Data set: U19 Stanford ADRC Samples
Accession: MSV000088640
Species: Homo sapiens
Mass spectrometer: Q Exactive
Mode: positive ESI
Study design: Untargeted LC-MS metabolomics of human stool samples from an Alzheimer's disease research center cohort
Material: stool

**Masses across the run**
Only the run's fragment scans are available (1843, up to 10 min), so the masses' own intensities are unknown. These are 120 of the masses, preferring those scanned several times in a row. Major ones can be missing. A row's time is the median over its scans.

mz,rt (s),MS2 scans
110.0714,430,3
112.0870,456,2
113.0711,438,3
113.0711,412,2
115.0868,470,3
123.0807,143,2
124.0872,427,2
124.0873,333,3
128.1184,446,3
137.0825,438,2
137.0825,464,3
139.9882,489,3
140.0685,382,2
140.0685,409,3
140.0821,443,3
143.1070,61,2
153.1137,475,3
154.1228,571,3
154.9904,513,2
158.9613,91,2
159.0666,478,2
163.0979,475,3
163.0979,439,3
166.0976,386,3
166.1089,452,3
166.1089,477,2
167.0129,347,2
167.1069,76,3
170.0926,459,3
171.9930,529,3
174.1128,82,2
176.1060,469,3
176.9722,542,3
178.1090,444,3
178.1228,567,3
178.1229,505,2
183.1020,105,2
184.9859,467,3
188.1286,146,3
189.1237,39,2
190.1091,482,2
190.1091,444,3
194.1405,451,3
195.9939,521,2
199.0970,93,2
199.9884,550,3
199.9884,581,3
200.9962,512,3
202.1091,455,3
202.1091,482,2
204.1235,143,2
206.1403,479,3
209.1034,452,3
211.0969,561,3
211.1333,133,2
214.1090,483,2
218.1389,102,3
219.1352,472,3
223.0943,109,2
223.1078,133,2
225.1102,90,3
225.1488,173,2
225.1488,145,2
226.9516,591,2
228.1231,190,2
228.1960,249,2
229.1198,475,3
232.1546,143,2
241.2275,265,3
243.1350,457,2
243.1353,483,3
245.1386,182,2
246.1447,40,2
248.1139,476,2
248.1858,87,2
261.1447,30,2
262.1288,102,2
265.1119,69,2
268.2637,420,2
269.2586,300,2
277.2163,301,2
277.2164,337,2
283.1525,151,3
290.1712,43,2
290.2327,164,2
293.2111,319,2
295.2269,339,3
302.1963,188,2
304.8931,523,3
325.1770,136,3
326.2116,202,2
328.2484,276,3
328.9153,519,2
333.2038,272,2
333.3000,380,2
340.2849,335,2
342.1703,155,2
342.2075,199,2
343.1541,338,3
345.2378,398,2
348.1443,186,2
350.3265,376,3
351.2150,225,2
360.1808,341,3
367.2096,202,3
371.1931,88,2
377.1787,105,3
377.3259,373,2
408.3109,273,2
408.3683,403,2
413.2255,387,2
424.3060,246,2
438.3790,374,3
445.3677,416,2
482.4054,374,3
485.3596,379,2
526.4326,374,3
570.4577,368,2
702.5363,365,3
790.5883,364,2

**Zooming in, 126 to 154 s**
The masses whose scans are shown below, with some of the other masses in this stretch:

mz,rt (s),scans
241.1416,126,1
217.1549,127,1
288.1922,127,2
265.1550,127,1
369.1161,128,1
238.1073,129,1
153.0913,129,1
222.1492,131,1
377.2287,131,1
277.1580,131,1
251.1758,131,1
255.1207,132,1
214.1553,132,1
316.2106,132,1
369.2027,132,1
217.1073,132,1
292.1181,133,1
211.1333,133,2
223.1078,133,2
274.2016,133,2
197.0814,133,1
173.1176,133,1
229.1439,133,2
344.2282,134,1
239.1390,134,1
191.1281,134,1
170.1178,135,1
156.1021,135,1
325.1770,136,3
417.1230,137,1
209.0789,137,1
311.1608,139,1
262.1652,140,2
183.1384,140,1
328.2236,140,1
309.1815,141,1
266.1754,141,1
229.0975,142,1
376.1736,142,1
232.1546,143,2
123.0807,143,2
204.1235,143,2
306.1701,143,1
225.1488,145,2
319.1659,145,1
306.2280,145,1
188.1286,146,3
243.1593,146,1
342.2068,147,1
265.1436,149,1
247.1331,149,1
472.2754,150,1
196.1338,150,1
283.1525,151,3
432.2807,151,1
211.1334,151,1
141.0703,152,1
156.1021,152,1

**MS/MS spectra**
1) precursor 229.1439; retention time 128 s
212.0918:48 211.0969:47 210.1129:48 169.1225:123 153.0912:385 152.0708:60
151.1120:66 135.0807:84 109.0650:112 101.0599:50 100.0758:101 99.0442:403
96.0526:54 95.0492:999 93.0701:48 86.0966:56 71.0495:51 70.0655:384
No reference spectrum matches. No formula scored well. Losses from the precursor: C2H4O2 to 169.1225. By mass alone: 169.1225 C10H17O2+, 151.1120 C10H15O+, 109.0650 C7H9O+, 99.0442 C5H7O2+, 95.0492 C6H7O+, 86.0966 C5H12N+, 71.0495 C4H7O+, 70.0655 C4H8N+. Possible markers: 70.0655 (proline immonium).

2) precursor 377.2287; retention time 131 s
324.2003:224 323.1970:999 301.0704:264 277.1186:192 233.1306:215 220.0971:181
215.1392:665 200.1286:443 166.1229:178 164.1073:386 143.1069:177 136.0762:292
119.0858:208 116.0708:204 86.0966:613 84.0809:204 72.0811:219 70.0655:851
Best ion formula, uncertain: C17H33N2O7+. The call may need more than this one scan. (p = 0.52).
Annotated peaks: 70.0655 C4H8N+ | 72.0811 C4H10N+ | 84.0809 C5H10N+ | 86.0966 C5H12N+ | 116.0708 C5H10NO2+ | 119.0858 C9H11+ | 136.0762 C8H10NO+ | 143.1069 C8H15O2+ | 164.1073 C10H14NO+ | 166.1229 C10H16NO+ | 200.1286 C10H18NO3+ | 215.1392 C10H19N2O3+ | 323.1970 C17H27N2O4+ (loss of 3 H2O)

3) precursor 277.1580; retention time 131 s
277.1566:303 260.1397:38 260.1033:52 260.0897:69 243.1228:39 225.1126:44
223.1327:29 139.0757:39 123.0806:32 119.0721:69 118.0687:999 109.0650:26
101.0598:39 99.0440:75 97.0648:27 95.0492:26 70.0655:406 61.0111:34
C12H25N2O3S+; most likely C12H24N2O3S as [M+H]+. No structure assigned. (p = 0.94).
Annotated peaks: 70.0655 C4H8N+ | 99.0440 C5H7O2+ | 118.0687 C5H12NS+ | 277.1566 C12H25N2O3S+ precursor

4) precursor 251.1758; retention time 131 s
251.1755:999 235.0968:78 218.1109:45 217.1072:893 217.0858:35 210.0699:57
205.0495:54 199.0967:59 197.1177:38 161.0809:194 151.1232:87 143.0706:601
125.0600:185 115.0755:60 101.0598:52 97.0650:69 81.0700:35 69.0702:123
Best ion formula, uncertain: C14H23N2O2+. This scan alone may not settle the call.

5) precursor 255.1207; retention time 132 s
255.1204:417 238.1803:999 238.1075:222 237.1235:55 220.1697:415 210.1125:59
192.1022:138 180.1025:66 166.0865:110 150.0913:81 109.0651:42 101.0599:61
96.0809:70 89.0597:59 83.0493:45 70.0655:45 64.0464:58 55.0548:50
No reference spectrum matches. No formula scored well. By mass alone: 150.0913 C9H12NO+, 101.0599 C5H9O2+, 96.0809 C6H10N+, 89.0597 C4H9O2+.

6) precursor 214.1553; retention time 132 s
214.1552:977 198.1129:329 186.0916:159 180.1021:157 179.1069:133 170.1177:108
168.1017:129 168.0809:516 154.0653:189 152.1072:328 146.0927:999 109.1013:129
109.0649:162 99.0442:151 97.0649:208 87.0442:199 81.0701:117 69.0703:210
C10H20N3O2+; most likely C10H19N3O2 as [M+H]+. No structure assigned. This scan alone may not settle the call. (p = 0.82).
Annotated peaks: 69.0703 C5H9+ | 81.0701 C6H9+ | 87.0442 C4H7O2+ | 97.0649 C6H9O+ | 99.0442 C5H7O2+ | 109.0649 C7H9O+ | 109.1013 C8H13+ | 146.0927 C5H12N3O2+ (loss of C5H8) | 152.1072 C9H14NO+ (loss of CH6N2O) | 168.1017 C9H14NO2+ (loss of CH6N2) | 170.1177 C9H16NO2+ (loss of CH4N2) | 214.1552 C10H20N3O2+ precursor
Structure candidates for C10H19N3O2 [M+H]+, most likely first: N-(3-carboxypropyl)-N-(3-methyl-2-butenyl) guanidine, CC(C)=CCN(CCCC(=O)O)C(=N)N, p=0.10 | CC(C)=CCNC(N)=NCCCC(=O)O, p=0.04 | CC(C)=CCOC(=O)CCCN=C(N)N (in silico), p=0.04 | something else, p=0.82

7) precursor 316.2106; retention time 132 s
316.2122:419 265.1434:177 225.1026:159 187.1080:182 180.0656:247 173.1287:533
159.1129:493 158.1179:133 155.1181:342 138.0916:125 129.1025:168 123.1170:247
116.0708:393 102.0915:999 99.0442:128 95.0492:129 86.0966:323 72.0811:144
Best ion formula, uncertain: C16H30NO5+. This scan alone may not settle the call. (p = 0.71).
Annotated peaks: 72.0811 C4H10N+ | 86.0966 C5H12N+ | 95.0492 C6H7O+ | 99.0442 C5H7O2+ | 102.0915 C5H12NO+ | 116.0708 C5H10NO2+ | 123.1170 C9H15+ | 138.0916 C8H12NO+ | 158.1179 C8H16NO2+ | 316.2122 C16H30NO5+ precursor

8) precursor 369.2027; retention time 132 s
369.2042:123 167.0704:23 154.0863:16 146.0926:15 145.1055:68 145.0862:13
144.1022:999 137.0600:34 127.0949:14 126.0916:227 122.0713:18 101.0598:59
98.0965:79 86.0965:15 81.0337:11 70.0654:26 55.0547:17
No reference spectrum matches. Candidate ion formulas, none certain: C18H29N2O6+, score 0.67. Top candidate: [M+H]+ of C18H28N2O6. Under C18H29N2O6+: peaks explained: 144.1022 C7H14NO2+, 126.0916 C7H12NO+, 101.0598 C5H9O2+, 98.0965 C6H12N+.

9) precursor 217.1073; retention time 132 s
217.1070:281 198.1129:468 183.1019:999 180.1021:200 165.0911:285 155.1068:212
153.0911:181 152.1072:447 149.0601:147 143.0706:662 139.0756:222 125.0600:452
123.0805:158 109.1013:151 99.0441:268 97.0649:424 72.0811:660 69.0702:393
C10H17O5+; most likely C10H16O5 as [M+H]+. No structure assigned. (p = 0.74).
Annotated peaks: 69.0702 C5H9+ | 97.0649 C6H9O+ | 99.0441 C5H7O2+ | 109.1013 C8H13+ | 123.0805 C8H11O+ (loss of C2H6O4) | 125.0600 C7H9O2+ (loss of C3H8O3) | 139.0756 C8H11O2+ (loss of C2H6O3) | 143.0706 C7H11O3+ (loss of C3H6O2) | 149.0601 C9H9O2+ | 153.0911 C9H13O2+ (loss of CH2O2 + H2O) | 155.1068 C9H15O2+ (loss of CH2O3) | 217.1070 C10H17O5+ precursor

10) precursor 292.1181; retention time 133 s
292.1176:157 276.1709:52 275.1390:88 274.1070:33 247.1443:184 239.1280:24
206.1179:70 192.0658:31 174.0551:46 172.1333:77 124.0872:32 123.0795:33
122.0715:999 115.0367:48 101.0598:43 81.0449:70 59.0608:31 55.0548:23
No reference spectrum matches. No formula scored well. By mass alone: 122.0715 C6H8N3+, 81.0449 C4H5N2+.

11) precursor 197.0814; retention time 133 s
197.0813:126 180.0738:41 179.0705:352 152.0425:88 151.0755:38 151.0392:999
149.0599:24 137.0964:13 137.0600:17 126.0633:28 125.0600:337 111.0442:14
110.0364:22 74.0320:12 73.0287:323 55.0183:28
[M+H]+ of C10H12O4; best candidate, uncertain: beta-Hydroxypropiovanillone, COc1cc(C(=O)CCO)ccc1O. (p = 0.57). Likely class: Organooxygen compounds.
Annotated peaks: 73.0287 C3H5O2+ | 125.0600 C7H9O2+ (loss of C3H4O2) | 151.0392 C8H7O3+ (loss of C2H6O) | 179.0705 C10H11O3+ (loss of H2O) | 197.0813 C10H13O4+ precursor
Structure candidates for C10H12O4 [M+H]+, most likely first: beta-Hydroxypropiovanillone, COc1cc(C(=O)CCO)ccc1O, p=0.57 | 3-hydroxy-1-(3-hydroxy-4-methoxyphenyl)propan-1-one, COc1ccc(C(=O)CCO)cc1O, p=0.03 | something else, p=0.40

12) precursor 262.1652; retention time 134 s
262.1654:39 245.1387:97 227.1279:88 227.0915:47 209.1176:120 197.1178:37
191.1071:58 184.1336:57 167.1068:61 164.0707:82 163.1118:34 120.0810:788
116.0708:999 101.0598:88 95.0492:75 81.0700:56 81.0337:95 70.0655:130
Best ion formula, uncertain: C12H24NO5+. (p = 0.59).
Annotated peaks: 70.0655 C4H8N+ | 81.0337 C5H5O+ | 81.0700 C6H9+ | 95.0492 C6H7O+ | 101.0598 C5H9O2+ | 116.0708 C5H10NO2+ | 120.0810 C8H10N+ | 164.0707 C9H10NO2+ | 167.1068 C10H15O2+ | 184.1336 C10H18NO2+ (loss of C2H6O3) | 191.1071 C12H15O2+ | 209.1176 C12H17O3+ (loss of 2 H2O + NH3) | 227.1279 C12H19O4+ (loss of H2O + NH3) | 245.1387 C12H21O5+ (loss of NH3) | 262.1654 C12H24NO5+ precursor

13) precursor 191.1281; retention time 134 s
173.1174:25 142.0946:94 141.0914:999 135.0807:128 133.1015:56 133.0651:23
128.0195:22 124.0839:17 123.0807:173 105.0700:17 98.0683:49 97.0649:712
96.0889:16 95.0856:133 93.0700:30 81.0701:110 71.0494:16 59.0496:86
C9H19O4+; most likely C9H18O4 as [M+H]+. No structure assigned. (p = 0.96).
Annotated peaks: 59.0496 C3H7O+ | 81.0701 C6H9+ | 95.0856 C7H11+ | 97.0649 C6H9O+ | 123.0807 C8H11O+ | 141.0914 C8H13O2+
Structure candidates for C9H18O4 [M+H]+, most likely first: 2-(methoxymethyl)-4,6-dimethyloxane-3,5-diol, COCC1OC(C)C(O)C(C)C1O, p=0.04 | methyl (6S)-6,8-dihydroxyoctanoate, COC(=O)CCCCC(O)CCO, p=0.04 | 2-(methoxymethyl)-5,6-dimethyloxane-3,4-diol, COCC1OC(C)C(C)C(O)C1O, p=0.04 | something else, p=0.88

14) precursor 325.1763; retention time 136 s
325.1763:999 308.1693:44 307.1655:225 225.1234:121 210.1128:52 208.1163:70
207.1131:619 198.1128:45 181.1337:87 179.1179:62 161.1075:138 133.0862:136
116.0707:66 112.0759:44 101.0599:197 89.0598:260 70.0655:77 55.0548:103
C16H25N2O5+; most likely C16H24N2O5 as [M+H]+. No structure assigned. (p = 0.80).
Annotated peaks: 55.0548 C4H7+ | 70.0655 C4H8N+ | 89.0598 C4H9O2+ | 101.0599 C5H9O2+ | 112.0759 C6H10NO+ | 116.0707 C5H10NO2+ | 133.0862 C6H13O3+ | 161.1075 C10H13N2+ | 179.1179 C10H15N2O+ | 181.1337 C10H17N2O+ | 198.1128 C10H16NO3+ | 207.1131 C11H15N2O2+ | 210.1128 C11H16NO3+ | 225.1234 C11H17N2O3+ | 307.1655 C16H23N2O4+ (loss of H2O) | 325.1763 C16H25N2O5+ precursor

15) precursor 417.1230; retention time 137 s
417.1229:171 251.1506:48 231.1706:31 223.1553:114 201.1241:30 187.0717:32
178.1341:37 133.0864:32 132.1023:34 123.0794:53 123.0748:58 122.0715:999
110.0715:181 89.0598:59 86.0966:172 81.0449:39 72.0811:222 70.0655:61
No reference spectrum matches. Candidate ion formulas, none certain: C19H21N4O5S+, score 0.75. Top candidate: [M+H]+ of C19H20N4O5S. Under C19H21N4O5S+: assigned product ions: 122.0715 C6H8N3+, 110.0715 C5H8N3+, 86.0966 C5H12N+, 72.0811 C4H10N+, 70.0655 C4H8N+.

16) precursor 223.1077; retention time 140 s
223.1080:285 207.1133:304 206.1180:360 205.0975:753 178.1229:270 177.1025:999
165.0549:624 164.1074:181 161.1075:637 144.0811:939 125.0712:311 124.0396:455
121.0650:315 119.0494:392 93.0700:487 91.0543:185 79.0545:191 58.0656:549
C11H15N2O3+; most likely C11H14N2O3 as [M+H]+. No structure assigned. (p = 0.84).
Annotated peaks: 58.0656 C3H8N+ | 79.0545 C6H7+ | 91.0543 C7H7+ | 93.0700 C7H9+ | 119.0494 C8H7O+ | 121.0650 C8H9O+ | 124.0396 C6H6NO2+ (loss of C5H9NO) | 125.0712 C6H9N2O+ (loss of C5H6O2) | 144.0811 C10H10N+ (loss of CH5NO3) | 161.1075 C10H13N2+ (loss of CH2O3) | 164.1074 C10H14NO+ (loss of CHNO2) | 165.0549 C9H9O3+ (loss of C2H6N2) | 177.1025 C10H13N2O+ (loss of CH2O2) | 205.0975 C11H13N2O2+ (loss of H2O) | 223.1080 C11H15N2O3+ precursor
Structure candidates for C11H14N2O3 [M+H]+, most likely first: 3-methyl-2-(pyridine-2-carbonylamino)butanoic acid, CC(C)C(NC(=O)c1ccccn1)C(=O)O, p=0.08 | 3-methyl-2-[(pyridin-3-yl)formamido]butanoic acid, CC(C)C(NC(=O)c1cccnc1)C(=O)O, p=0.03 | something else, p=0.89

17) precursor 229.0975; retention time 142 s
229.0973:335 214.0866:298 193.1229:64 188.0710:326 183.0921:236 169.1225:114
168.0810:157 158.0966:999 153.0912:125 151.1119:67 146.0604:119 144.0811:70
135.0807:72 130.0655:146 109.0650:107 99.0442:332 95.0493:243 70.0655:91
Best ion formula, uncertain: C13H13N2O2+. This scan alone may not settle the call. (p = 0.88).
Annotated peaks: 70.0655 C4H8N+ | 95.0493 C6H7O+ | 99.0442 C5H7O2+ | 109.0650 C7H9O+ | 130.0655 C9H8N+ (loss of C4H5NO2) | 135.0807 C9H11O+ (loss of C4H2N2O) | 144.0811 C10H10N+ (loss of C3H3NO2) | 146.0604 C9H8NO+ (loss of C4H5NO) | 158.0966 C11H12N+ (loss of C2HNO2) | 168.0810 C12H10N+ (loss of CH3NO2) | 183.0921 C12H11N2+ (loss of CH2O2) | 188.0710 C11H10NO2+ (loss of C2H3N) | 229.0973 C13H13N2O2+ precursor

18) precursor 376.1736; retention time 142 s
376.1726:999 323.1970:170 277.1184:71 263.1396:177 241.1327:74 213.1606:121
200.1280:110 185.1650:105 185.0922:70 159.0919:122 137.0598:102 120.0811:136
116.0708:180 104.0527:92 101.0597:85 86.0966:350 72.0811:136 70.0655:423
C18H27NNaO6+; most likely C18H27NO6 as [M+Na]+. No structure assigned. This ion alone may not settle the call. (p = 0.84).
Annotated peaks: 70.0655 C4H8N+ | 72.0811 C4H10N+ | 86.0966 C5H12N+ | 101.0597 C5H9O2+ | 116.0708 C5H10NO2+ | 120.0811 C8H10N+ | 137.0598 C8H9O2+ | 200.1280 C10H18NO3+ | 376.1726 C18H27NNaO6+ precursor

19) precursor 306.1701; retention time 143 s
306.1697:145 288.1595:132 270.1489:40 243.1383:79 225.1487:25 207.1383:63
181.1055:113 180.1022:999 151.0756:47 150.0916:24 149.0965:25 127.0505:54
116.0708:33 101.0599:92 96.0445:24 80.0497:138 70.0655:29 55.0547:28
Ion formula C17H24NO4+; adduct and structure open. (p = 0.98).
Annotated peaks: 80.0497 C5H6N+ | 101.0599 C5H9O2+ | 151.0756 C9H11O2+ | 180.1022 C10H14NO2+ | 207.1383 C13H19O2+ (loss of C4H5NO2) | 243.1383 C16H19O2+ (loss of CH5NO2) | 288.1595 C17H22NO3+ (loss of H2O) | 306.1697 C17H24NO4+ precursor

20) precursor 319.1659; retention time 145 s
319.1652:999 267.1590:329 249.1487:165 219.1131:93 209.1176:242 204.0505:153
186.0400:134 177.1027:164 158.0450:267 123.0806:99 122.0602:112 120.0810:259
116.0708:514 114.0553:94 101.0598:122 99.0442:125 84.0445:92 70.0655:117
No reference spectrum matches. Candidate ion formulas, none certain: C17H23N2O4+, score 0.34. By mass alone: 158.0450 C6H8NO4+, 123.0806 C8H11O+, 122.0602 C7H8NO+, 120.0810 C8H10N+, 116.0708 C5H10NO2+, 114.0553 C5H8NO2+, 101.0598 C5H9O2+, 99.0442 C5H7O2+, 84.0445 C4H6NO+, 70.0655 C4H8N+. Possible markers: 120.0810 (phenylalanine immonium), 84.0445 (glutamate or glutamine fragment), 70.0655 (proline immonium).

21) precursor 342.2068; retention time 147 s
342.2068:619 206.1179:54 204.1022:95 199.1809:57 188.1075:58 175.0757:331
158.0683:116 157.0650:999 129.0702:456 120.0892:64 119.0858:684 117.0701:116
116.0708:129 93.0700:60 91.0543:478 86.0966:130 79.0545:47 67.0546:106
Best ion formula, uncertain: C21H28NO3+. (p = 0.65).
Annotated peaks: 67.0546 C5H7+ | 79.0545 C6H7+ | 86.0966 C5H12N+ | 91.0543 C7H7+ | 93.0700 C7H9+ | 116.0708 C5H10NO2+ | 117.0701 C9H9+ | 119.0858 C9H11+ | 129.0702 C10H9+ | 157.0650 C11H9O+ | 175.0757 C11H11O2+ | 188.1075 C12H14NO+ | 204.1022 C12H14NO2+ | 206.1179 C12H16NO2+ | 342.2068 C21H28NO3+ precursor

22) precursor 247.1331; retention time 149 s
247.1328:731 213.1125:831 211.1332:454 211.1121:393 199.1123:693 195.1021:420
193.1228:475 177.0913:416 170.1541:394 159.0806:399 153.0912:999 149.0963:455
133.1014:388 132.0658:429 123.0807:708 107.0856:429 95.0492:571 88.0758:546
Ion formula C15H19O3+; adduct and structure open. (p = 1.00).
Annotated peaks: 95.0492 C6H7O+ | 107.0856 C8H11+ | 123.0807 C8H11O+ | 133.1014 C10H13+ | 149.0963 C10H13O+ (loss of C5H6O2) | 153.0912 C9H13O2+ (loss of C6H6O) | 159.0806 C11H11O+ (loss of C4H8O2) | 177.0913 C11H13O2+ (loss of C4H6O) | 193.1228 C12H17O2+ (loss of C3H2O) | 195.1021 C11H15O3+ (loss of C4H4) | 199.1123 C14H15O+ (loss of CH4O2) | 211.1121 C15H15O+ (loss of 2 H2O) | 247.1328 C15H19O3+ precursor

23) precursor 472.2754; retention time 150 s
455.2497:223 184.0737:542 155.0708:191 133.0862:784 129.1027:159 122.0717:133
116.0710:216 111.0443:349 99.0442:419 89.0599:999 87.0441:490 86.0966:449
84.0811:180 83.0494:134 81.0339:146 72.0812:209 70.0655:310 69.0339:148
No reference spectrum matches. No formula scored well. Losses from the precursor: NH3 to 455.2497. By mass alone: 155.0708 C8H11O3+, 133.0862 C6H13O3+, 129.1027 C6H13N2O+, 122.0717 C6H8N3+, 116.0710 C5H10NO2+, 111.0443 C6H7O2+, 99.0442 C5H7O2+, 89.0599 C4H9O2+, 87.0441 C4H7O2+, 86.0966 C5H12N+, 84.0811 C5H10N+, 83.0494 C5H7O+, 81.0339 C5H5O+, 72.0812 C4H10N+, 70.0655 C4H8N+, 69.0339 C4H5O+. Possible markers: 133.0862 (polyethylene glycol unit), 89.0599 (polyethylene glycol unit), 84.0811 (lysine or pipecolate immonium).

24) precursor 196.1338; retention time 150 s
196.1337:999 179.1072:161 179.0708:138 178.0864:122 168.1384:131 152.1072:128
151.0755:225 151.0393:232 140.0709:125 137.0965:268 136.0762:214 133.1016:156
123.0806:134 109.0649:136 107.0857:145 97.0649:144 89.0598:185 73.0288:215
Best ion formula, uncertain: C11H18NO2+. (p = 0.88).
Annotated peaks: 73.0288 C3H5O2+ | 97.0649 C6H9O+ (loss of C5H9NO) | 107.0857 C8H11+ (loss of C3H7NO2) | 109.0649 C7H9O+ (loss of C4H9NO) | 123.0806 C8H11O+ (loss of C3H7NO) | 133.1016 C10H13+ (loss of CH5NO2) | 136.0762 C8H10NO+ (loss of C3H8O) | 137.0965 C9H13O+ (loss of C2H5NO) | 140.0709 C7H10NO2+ (loss of C4H8) | 151.0755 C9H11O2+ (loss of C2H7N) | 152.1072 C9H14NO+ (loss of C2H4O) | 168.1384 C10H18NO+ (loss of CO) | 179.1072 C11H15O2+ (loss of NH3) | 196.1337 C11H18NO2+ precursor

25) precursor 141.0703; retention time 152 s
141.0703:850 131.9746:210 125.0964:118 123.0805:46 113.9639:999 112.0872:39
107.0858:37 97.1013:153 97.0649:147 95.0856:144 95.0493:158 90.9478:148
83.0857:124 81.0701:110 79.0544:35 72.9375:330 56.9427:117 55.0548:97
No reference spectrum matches. No formula scored well.

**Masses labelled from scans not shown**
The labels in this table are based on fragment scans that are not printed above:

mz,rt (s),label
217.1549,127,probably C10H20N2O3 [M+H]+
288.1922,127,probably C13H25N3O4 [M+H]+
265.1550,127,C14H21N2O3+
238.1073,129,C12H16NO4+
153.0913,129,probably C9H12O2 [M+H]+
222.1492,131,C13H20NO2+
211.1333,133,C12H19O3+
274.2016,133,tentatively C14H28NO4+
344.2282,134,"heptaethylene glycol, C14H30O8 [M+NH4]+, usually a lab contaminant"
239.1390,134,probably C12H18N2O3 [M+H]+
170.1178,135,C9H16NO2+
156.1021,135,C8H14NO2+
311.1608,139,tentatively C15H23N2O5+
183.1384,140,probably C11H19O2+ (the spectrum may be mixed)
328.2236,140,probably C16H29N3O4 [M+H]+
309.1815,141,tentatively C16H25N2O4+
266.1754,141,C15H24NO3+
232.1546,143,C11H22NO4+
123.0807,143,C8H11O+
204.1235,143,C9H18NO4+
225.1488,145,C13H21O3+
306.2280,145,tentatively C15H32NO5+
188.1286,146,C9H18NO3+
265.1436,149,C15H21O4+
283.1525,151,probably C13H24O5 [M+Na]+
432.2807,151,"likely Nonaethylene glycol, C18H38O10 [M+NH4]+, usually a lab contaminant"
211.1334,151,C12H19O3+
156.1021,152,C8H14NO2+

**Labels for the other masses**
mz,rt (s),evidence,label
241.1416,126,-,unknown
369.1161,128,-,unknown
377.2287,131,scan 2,tentatively C17H33N2O7+
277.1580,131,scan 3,probably C12H24N2O3S [M+H]+
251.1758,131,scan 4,tentatively C14H23N2O2+
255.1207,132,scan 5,unknown
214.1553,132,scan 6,probably C10H19N3O2 [M+H]+
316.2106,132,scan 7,tentatively C16H30NO5+
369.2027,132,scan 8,unknown
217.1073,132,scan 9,probably C10H16O5 [M+H]+
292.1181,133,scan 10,unknown
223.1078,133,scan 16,probably C11H14N2O3 [M+H]+
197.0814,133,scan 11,"tentatively beta-Hydroxypropiovanillone, C10H12O4 [M+H]+"
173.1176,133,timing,probably [M+H-H2O]+ of the molecule that gives 191.1281 (C9H18O4)
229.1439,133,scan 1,unknown
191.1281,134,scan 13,probably C9H18O4 [M+H]+
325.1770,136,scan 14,probably C16H24N2O5 [M+H]+
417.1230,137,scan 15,unknown
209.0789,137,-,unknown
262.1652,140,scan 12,tentatively C12H24NO5+
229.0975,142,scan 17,tentatively C13H13N2O2+
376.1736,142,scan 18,probably C18H27NO6 [M+Na]+
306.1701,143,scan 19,C17H24NO4+
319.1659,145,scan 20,unknown
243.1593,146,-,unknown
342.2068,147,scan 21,tentatively C21H28NO3+
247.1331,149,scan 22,C15H19O3+
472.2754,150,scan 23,unknown
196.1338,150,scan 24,tentatively C11H18NO2+
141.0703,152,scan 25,unknown

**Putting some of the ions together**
- At 134 s, 2 masses probably come from one molecule, C9H18O4: 191.1281 [M+H]+ and 173.1176 [M+H-H2O]+.